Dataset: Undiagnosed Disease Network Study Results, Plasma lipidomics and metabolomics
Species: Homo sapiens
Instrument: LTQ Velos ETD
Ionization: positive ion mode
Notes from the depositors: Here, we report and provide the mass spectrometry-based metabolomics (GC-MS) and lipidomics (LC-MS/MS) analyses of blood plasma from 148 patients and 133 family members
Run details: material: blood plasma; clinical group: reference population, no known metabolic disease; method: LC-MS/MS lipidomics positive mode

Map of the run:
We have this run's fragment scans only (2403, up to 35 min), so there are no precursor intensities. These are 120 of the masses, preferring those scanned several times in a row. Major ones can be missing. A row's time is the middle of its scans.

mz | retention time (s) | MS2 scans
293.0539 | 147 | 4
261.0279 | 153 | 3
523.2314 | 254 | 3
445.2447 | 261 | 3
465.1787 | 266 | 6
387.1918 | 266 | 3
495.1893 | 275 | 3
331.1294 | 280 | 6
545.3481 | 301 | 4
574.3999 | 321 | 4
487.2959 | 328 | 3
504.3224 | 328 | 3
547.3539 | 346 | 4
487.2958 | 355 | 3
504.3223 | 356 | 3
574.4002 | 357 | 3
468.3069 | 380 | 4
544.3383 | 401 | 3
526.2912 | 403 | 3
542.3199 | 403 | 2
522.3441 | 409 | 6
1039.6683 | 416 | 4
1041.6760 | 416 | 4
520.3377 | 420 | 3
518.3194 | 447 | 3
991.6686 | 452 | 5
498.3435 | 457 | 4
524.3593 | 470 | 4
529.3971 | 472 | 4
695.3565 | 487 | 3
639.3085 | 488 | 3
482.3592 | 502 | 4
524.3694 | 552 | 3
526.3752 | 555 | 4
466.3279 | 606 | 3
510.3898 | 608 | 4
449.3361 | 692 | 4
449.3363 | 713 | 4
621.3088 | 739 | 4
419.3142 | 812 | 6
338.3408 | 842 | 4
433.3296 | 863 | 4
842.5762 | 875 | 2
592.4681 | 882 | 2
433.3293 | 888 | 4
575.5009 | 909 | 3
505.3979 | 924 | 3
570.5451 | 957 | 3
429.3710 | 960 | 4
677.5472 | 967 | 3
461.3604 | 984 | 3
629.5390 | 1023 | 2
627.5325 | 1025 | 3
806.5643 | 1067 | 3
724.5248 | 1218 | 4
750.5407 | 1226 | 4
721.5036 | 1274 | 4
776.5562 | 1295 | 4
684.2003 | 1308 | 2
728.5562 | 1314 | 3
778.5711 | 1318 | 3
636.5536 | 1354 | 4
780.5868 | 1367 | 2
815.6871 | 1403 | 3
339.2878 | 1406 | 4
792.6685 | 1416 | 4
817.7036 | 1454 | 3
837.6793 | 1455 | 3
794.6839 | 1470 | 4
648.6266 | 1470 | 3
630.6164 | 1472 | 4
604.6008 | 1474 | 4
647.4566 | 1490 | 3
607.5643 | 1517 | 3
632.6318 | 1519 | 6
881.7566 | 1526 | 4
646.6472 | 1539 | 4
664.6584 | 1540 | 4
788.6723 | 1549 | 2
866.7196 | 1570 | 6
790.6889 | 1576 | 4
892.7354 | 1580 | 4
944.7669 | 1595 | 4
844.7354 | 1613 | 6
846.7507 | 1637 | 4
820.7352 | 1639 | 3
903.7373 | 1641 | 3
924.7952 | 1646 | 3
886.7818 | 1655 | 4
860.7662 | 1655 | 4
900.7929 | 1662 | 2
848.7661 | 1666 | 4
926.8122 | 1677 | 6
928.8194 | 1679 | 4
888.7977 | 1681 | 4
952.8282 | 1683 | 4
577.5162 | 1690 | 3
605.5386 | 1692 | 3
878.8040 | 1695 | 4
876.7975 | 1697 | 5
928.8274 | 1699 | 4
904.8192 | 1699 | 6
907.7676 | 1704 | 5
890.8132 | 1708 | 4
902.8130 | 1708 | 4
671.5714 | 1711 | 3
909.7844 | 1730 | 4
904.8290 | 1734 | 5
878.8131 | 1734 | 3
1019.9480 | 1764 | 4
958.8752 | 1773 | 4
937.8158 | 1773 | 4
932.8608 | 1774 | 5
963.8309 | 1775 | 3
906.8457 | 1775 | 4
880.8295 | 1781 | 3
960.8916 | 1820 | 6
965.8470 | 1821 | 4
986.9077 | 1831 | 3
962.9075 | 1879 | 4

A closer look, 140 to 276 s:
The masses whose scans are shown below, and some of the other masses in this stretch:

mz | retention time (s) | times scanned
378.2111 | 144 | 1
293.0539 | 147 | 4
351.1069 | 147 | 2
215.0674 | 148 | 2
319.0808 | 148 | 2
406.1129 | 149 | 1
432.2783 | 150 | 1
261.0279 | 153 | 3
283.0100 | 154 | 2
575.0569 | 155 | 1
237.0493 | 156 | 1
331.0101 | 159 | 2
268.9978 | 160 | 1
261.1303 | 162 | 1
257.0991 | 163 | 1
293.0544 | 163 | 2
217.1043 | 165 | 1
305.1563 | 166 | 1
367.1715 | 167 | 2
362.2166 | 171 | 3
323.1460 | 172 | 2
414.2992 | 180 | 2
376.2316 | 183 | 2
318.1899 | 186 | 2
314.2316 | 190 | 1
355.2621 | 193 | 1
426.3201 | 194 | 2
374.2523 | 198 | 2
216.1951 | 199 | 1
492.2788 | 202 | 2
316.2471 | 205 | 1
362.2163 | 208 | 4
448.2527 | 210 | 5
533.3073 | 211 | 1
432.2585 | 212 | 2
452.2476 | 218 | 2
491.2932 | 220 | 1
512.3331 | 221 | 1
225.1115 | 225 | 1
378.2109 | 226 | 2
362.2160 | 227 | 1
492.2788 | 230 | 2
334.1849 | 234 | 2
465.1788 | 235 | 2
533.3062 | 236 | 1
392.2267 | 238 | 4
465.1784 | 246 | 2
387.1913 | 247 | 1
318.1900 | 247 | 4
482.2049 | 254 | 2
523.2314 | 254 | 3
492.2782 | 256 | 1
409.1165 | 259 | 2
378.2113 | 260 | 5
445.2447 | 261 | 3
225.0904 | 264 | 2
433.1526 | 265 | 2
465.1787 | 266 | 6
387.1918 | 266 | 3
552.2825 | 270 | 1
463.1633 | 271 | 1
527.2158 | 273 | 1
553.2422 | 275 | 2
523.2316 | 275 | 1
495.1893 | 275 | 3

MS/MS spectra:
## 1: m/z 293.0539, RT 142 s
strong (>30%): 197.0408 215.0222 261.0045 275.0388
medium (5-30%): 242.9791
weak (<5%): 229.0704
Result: Reads as inorganic or metal-containing ion. This scan alone may not settle the call. Estimated probability 0.78.

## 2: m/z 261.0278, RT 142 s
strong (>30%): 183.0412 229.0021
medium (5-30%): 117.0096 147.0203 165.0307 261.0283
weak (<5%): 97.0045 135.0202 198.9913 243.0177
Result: Reads as metal adduct ion. Estimated probability 0.72.

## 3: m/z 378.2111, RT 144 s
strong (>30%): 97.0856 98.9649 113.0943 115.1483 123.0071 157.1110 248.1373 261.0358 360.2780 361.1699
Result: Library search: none. No confident formula. By mass alone: 115.1483 C8H19+.

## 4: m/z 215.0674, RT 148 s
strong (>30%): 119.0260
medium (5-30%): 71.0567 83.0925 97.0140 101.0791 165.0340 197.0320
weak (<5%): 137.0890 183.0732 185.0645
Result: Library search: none. Formula candidates: C6H16O6P+ 0.12.

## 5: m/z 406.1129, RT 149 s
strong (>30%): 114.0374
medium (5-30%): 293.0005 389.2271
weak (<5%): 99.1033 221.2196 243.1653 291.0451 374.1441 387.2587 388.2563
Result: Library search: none. Formula candidates: C20H24NO4S2+ 0.12.

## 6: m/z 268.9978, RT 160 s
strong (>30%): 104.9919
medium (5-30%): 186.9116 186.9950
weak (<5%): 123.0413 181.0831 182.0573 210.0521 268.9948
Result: Best ion formula, uncertain: C10H7Cl2N4O+. This scan alone may not settle the call. Much of the strong signal is not assigned to this ion.

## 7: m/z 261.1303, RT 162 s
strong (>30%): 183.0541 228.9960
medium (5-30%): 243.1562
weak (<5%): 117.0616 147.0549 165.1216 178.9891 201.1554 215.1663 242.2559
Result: Best ion formula, uncertain: C10H22NaO6+. This ion alone may not settle the call.

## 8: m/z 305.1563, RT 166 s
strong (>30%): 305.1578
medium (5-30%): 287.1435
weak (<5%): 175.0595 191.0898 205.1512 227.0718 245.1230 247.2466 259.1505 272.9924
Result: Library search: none. No confident formula. Precursor loses CH2O2 to 259.1505.

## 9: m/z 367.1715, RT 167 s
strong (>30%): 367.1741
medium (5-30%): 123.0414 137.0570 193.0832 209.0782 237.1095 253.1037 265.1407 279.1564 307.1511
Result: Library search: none. Formula candidates: C17H28NaO7+ 0.63. If right, neutral C17H28O7, [M+Na]+. Under C17H28NaO7+: assigned ions: 307.1511 C15H24NaO5+, 279.1564 C14H24NaO4+, 265.1407 C13H22NaO4+, 253.1037 C11H18NaO5+, 237.1095 C11H18NaO4+, 209.0782 C9H14NaO4+, 193.0832 C9H14NaO3+, 137.0570 C6H10NaO2+, 123.0414 C5H8NaO2+. Precursor loses C2H4O2 to 307.1511.

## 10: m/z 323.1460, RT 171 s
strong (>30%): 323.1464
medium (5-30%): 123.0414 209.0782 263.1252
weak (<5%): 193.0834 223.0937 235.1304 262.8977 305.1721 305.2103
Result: C15H24NaO6+; most likely C15H24O6 as [M+Na]+. No structure assigned. Estimated probability 0.74.
Peak assignments:
  123.0414 = C5H8NaO2+
  193.0834 = C9H14NaO3+ loss of C6H10O3
  209.0782 = C9H14NaO4+ loss of C6H10O2
  223.0937 = C10H16NaO4+ loss of C5H8O2
  235.1304 = C12H20NaO3+ loss of C3H4O3
  263.1252 = C13H20NaO4+ loss of C2H4O2
  323.1464 = C15H24NaO6+ precursor

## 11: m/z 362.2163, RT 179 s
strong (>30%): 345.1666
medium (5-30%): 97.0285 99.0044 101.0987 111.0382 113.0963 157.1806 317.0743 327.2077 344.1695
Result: Composition C17H32NO7+; not identified further. This scan alone may not settle the call. Much of the strong signal is not assigned to this ion.

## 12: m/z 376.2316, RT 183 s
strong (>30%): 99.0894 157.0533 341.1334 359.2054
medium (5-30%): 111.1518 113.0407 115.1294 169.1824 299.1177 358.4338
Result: Composition C18H34NO7+; not identified further. This scan alone may not settle the call.

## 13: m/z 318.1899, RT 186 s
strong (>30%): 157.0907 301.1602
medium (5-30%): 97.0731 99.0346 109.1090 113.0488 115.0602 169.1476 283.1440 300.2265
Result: Best ion formula, uncertain: C15H28NO6+. This scan alone may not settle the call.

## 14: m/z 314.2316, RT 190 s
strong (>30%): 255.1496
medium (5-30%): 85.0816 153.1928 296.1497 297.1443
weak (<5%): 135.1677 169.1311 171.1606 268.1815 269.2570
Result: Best ion formula, uncertain: C17H32NO4+. This scan alone may not settle the call.

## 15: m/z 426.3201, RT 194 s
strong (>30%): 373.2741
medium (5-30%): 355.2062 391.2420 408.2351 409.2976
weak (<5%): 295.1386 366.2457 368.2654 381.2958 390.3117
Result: Tentatively Muricholic acid, CC(CCC(=O)O)C1CCC2C3C(O)C(O)C4CC(O)CCC4(C)C3CCC12C or a related isomer (C24H40O5, [M+NH4]+). Estimated probability 0.56. Class: Steroids and steroid derivatives.
Peak assignments:
  373.2741 = C24H37O3+ loss of 2 H2O + NH3
Ranked candidates for C24H40O5 [M+NH4]+:
  Muricholic acid, CC(CCC(=O)O)C1CCC2C3C(O)C(O)C4CC(O)CCC4(C)C3CCC12C (42%)
  beta-Phocaecholate, CC(CC(O)C(=O)O)C1CCC2C3C(O)CC4CC(O)CCC4(C)C3CCC12C (3%)
  something else (55%)

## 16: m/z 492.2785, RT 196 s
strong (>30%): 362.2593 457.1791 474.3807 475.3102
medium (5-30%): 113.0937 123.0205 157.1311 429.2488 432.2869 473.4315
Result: Composition C23H42NO10+; not identified further. This scan alone may not settle the call. Much of the strong signal is not assigned to this ion.

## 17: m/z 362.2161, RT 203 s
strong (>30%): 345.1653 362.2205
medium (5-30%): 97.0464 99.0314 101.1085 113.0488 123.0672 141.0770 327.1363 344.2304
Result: Composition C17H32NO7+; not identified further. This scan alone may not settle the call.

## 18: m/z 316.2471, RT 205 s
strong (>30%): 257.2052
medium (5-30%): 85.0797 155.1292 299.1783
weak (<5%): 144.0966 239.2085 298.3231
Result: Best ion formula, uncertain: C17H34NO4+. This scan alone may not settle the call.

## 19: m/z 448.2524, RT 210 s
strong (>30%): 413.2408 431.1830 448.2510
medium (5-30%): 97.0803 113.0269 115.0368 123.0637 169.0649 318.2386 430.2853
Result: Best ion formula, uncertain: C21H38NO9+. This scan alone may not settle the call.

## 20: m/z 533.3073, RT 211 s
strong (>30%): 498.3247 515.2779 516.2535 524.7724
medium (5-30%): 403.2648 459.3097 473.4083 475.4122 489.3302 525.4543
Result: Best ion formula, uncertain: C30H45O8+. This scan alone may not settle the call. Much of the strong signal is not assigned to this ion.

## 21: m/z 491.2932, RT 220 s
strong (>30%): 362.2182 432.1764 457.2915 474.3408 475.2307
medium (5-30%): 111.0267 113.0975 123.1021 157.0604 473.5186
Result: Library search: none. No confident formula. By mass alone: 157.0604 C6H9N2O3+.

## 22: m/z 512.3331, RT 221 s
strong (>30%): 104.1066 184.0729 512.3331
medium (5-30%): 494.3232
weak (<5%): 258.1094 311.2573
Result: Tentatively the lipid LPC 16:0;O (C24H50NO8P, [M+H]+). Estimated probability 0.99.
Peak assignments:
  104.1066 = C5H14NO+
  184.0729 = C5H15NO4P+
  494.3232 = C24H49NO7P+ loss of H2O
  512.3331 = C24H51NO8P+ precursor

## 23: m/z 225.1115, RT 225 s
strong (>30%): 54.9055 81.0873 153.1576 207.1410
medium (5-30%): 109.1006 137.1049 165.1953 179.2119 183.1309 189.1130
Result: Composition C12H17O4+; not identified further. This scan alone may not settle the call. Much of the strong signal is not assigned to this ion.

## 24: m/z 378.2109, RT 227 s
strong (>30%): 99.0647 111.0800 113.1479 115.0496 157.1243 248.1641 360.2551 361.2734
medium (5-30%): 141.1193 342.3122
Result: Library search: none. No confident formula. By mass alone: 115.0496 C4H7N2O2+, 111.0800 C7H11O+.

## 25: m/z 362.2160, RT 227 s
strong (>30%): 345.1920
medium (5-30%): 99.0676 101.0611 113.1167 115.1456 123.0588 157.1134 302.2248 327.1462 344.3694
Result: Composition C17H32NO7+; not identified further. This scan alone may not settle the call.

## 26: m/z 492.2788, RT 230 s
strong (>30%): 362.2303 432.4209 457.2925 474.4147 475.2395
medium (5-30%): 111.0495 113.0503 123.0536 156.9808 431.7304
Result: Composition C23H42NO10+; not identified further. This scan alone may not settle the call.

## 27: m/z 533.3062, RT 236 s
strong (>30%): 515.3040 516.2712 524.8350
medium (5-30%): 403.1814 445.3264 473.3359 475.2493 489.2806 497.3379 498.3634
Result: Best ion formula, uncertain: C28H46NaO8+.

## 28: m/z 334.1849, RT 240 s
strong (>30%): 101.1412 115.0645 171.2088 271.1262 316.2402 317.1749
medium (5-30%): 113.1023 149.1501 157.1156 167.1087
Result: Composition C15H28NO7+; not identified further. This scan alone may not settle the call. Much of the strong signal is not assigned to this ion.

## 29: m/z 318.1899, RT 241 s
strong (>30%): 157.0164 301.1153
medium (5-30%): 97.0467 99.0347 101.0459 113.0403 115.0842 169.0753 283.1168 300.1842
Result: Composition C15H28NO6+; not identified further. This scan alone may not settle the call. Much of the strong signal is not assigned to this ion.

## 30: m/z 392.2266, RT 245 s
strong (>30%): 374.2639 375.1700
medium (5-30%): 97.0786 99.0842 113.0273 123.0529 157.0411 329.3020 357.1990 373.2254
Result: Best ion formula, uncertain: C18H34NO8+. This scan alone may not settle the call.

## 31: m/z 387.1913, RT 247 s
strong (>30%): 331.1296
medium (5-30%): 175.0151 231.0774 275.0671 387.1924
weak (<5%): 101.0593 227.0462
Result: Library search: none. Formula candidates: C19H32O6P+ 0.54. Under C19H32O6P+: assigned product ions: 331.1296 C15H24O6P+, 275.0671 C11H16O6P+, 231.0774 C10H16O4P+, 175.0151 C6H8O4P+. Precursor loses C4H8 to 331.1296.

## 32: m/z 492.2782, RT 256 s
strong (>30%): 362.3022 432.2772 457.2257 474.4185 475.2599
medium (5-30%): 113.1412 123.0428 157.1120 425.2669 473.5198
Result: Composition C23H42NO10+; not identified further. This scan alone may not settle the call.

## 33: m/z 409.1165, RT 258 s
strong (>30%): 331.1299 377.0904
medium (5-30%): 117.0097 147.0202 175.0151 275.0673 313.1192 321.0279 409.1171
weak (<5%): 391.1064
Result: Reads as metal adduct ion. Estimated probability 0.80.

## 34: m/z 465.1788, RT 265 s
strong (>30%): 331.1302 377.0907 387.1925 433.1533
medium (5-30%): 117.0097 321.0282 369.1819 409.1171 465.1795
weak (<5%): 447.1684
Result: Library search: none. Formula candidates: C20H35O8P2+ 0.55. If right, neutral C20H34O8P2, [M+H]+. Under C20H35O8P2+: assigned ions: 447.1684 C20H33O7P2+, 433.1533 C19H31O7P2+, 409.1171 C16H27O8P2+, 377.0907 C15H23O7P2+, 369.1819 C19H30O5P+, 321.0282 C11H15O7P2+. Precursor loses CH4O to 433.1533, C4H8 to 409.1171.

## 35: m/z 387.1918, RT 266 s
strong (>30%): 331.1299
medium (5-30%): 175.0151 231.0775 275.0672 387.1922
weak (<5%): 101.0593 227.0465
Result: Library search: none. Formula candidates: C19H32O6P+ 0.46. Precursor loses C4H8 to 331.1299.

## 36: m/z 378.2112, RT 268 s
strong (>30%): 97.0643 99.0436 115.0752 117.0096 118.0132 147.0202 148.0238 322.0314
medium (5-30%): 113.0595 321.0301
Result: Best ion formula, uncertain: C17H32NO8+. This scan alone may not settle the call. Estimated probability 0.81.
Peak assignments:
  97.0643 = C6H9O+
  99.0436 = C5H7O2+
  113.0595 = C6H9O2+
  115.0752 = C6H11O2+
  148.0238 = C4H6NO5+

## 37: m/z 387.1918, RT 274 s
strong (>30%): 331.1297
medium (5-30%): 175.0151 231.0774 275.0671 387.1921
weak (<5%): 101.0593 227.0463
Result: Best ion formula, uncertain: C22H23N6O+. Possibly formed in the source. Estimated probability 0.61.
Peak assignments:
  331.1297 = C18H15N6O+ loss of C4H8
  387.1921 = C22H23N6O+ precursor

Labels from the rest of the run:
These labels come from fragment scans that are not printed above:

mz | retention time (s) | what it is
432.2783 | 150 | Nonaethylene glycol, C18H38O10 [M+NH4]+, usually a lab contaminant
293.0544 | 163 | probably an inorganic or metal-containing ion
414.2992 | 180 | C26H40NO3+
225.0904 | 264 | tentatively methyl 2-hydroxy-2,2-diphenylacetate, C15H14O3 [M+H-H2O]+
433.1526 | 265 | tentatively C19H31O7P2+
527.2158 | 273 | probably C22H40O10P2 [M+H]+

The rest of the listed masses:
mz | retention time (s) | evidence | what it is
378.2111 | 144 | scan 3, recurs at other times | unlabelled (perhaps background, or a peak's tail)
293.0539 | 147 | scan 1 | probably an inorganic or metal-containing ion
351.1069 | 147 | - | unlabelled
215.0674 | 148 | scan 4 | unlabelled
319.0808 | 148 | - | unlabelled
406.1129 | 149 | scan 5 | unlabelled
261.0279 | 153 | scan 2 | probably a metal adduct ion
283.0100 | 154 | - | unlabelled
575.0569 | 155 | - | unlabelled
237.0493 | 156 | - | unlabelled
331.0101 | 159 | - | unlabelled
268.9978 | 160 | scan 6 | tentatively C10H7Cl2N4O+ (the spectrum may be mixed)
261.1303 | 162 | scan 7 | tentatively C10H22NaO6+
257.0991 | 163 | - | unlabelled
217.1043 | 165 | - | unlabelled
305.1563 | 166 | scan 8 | unlabelled
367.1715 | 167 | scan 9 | unlabelled
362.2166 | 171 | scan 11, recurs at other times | probably C17H32NO7+ (the spectrum may be mixed) (perhaps background, or a peak's tail)
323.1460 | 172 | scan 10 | probably C15H24O6 [M+Na]+
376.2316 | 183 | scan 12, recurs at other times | probably C18H34NO7+ (perhaps background, or a peak's tail)
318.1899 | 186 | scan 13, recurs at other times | tentatively C15H28NO6+ (perhaps background, or a peak's tail)
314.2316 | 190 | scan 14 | tentatively C17H32NO4+
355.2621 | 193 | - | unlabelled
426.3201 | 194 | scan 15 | tentatively Muricholic acid or an isomer, C24H40O5 [M+NH4]+
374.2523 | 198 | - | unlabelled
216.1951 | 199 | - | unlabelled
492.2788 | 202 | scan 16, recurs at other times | probably C23H42NO10+ (the spectrum may be mixed) (perhaps background, or a peak's tail)
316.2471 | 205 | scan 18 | tentatively C17H34NO4+
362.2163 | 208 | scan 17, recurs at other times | probably C17H32NO7+ (perhaps background, or a peak's tail)
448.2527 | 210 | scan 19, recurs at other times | tentatively C21H38NO9+ (perhaps background, or a peak's tail)
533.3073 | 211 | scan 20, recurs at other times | tentatively C30H45O8+ (the spectrum may be mixed) (perhaps background, or a peak's tail)
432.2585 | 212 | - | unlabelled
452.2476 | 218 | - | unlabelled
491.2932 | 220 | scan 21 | unlabelled
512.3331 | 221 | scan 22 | tentatively LPC 16:0;O, C24H50NO8P [M+H]+
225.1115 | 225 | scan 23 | probably C12H17O4+ (the spectrum may be mixed)
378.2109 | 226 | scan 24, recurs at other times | unlabelled (perhaps background, or a peak's tail)
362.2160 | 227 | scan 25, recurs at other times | probably C17H32NO7+ (perhaps background, or a peak's tail)
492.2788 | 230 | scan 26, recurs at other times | probably C23H42NO10+ (perhaps background, or a peak's tail)
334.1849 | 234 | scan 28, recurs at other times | probably C15H28NO7+ (the spectrum may be mixed) (perhaps background, or a peak's tail)
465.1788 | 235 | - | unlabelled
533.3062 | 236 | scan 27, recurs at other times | tentatively C28H46NaO8+ (perhaps background, or a peak's tail)
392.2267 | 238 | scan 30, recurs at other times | tentatively C18H34NO8+ (perhaps background, or a peak's tail)
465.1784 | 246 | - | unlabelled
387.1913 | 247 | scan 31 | unlabelled
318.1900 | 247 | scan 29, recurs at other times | probably C15H28NO6+ (the spectrum may be mixed) (perhaps background, or a peak's tail)
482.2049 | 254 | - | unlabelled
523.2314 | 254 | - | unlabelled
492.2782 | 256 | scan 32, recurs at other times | probably C23H42NO10+ (perhaps background, or a peak's tail)
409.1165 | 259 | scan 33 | probably a metal adduct ion
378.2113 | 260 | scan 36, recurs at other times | tentatively C17H32NO8+ (perhaps background, or a peak's tail)
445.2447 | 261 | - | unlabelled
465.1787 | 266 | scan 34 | unlabelled
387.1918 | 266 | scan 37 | tentatively C22H23N6O+
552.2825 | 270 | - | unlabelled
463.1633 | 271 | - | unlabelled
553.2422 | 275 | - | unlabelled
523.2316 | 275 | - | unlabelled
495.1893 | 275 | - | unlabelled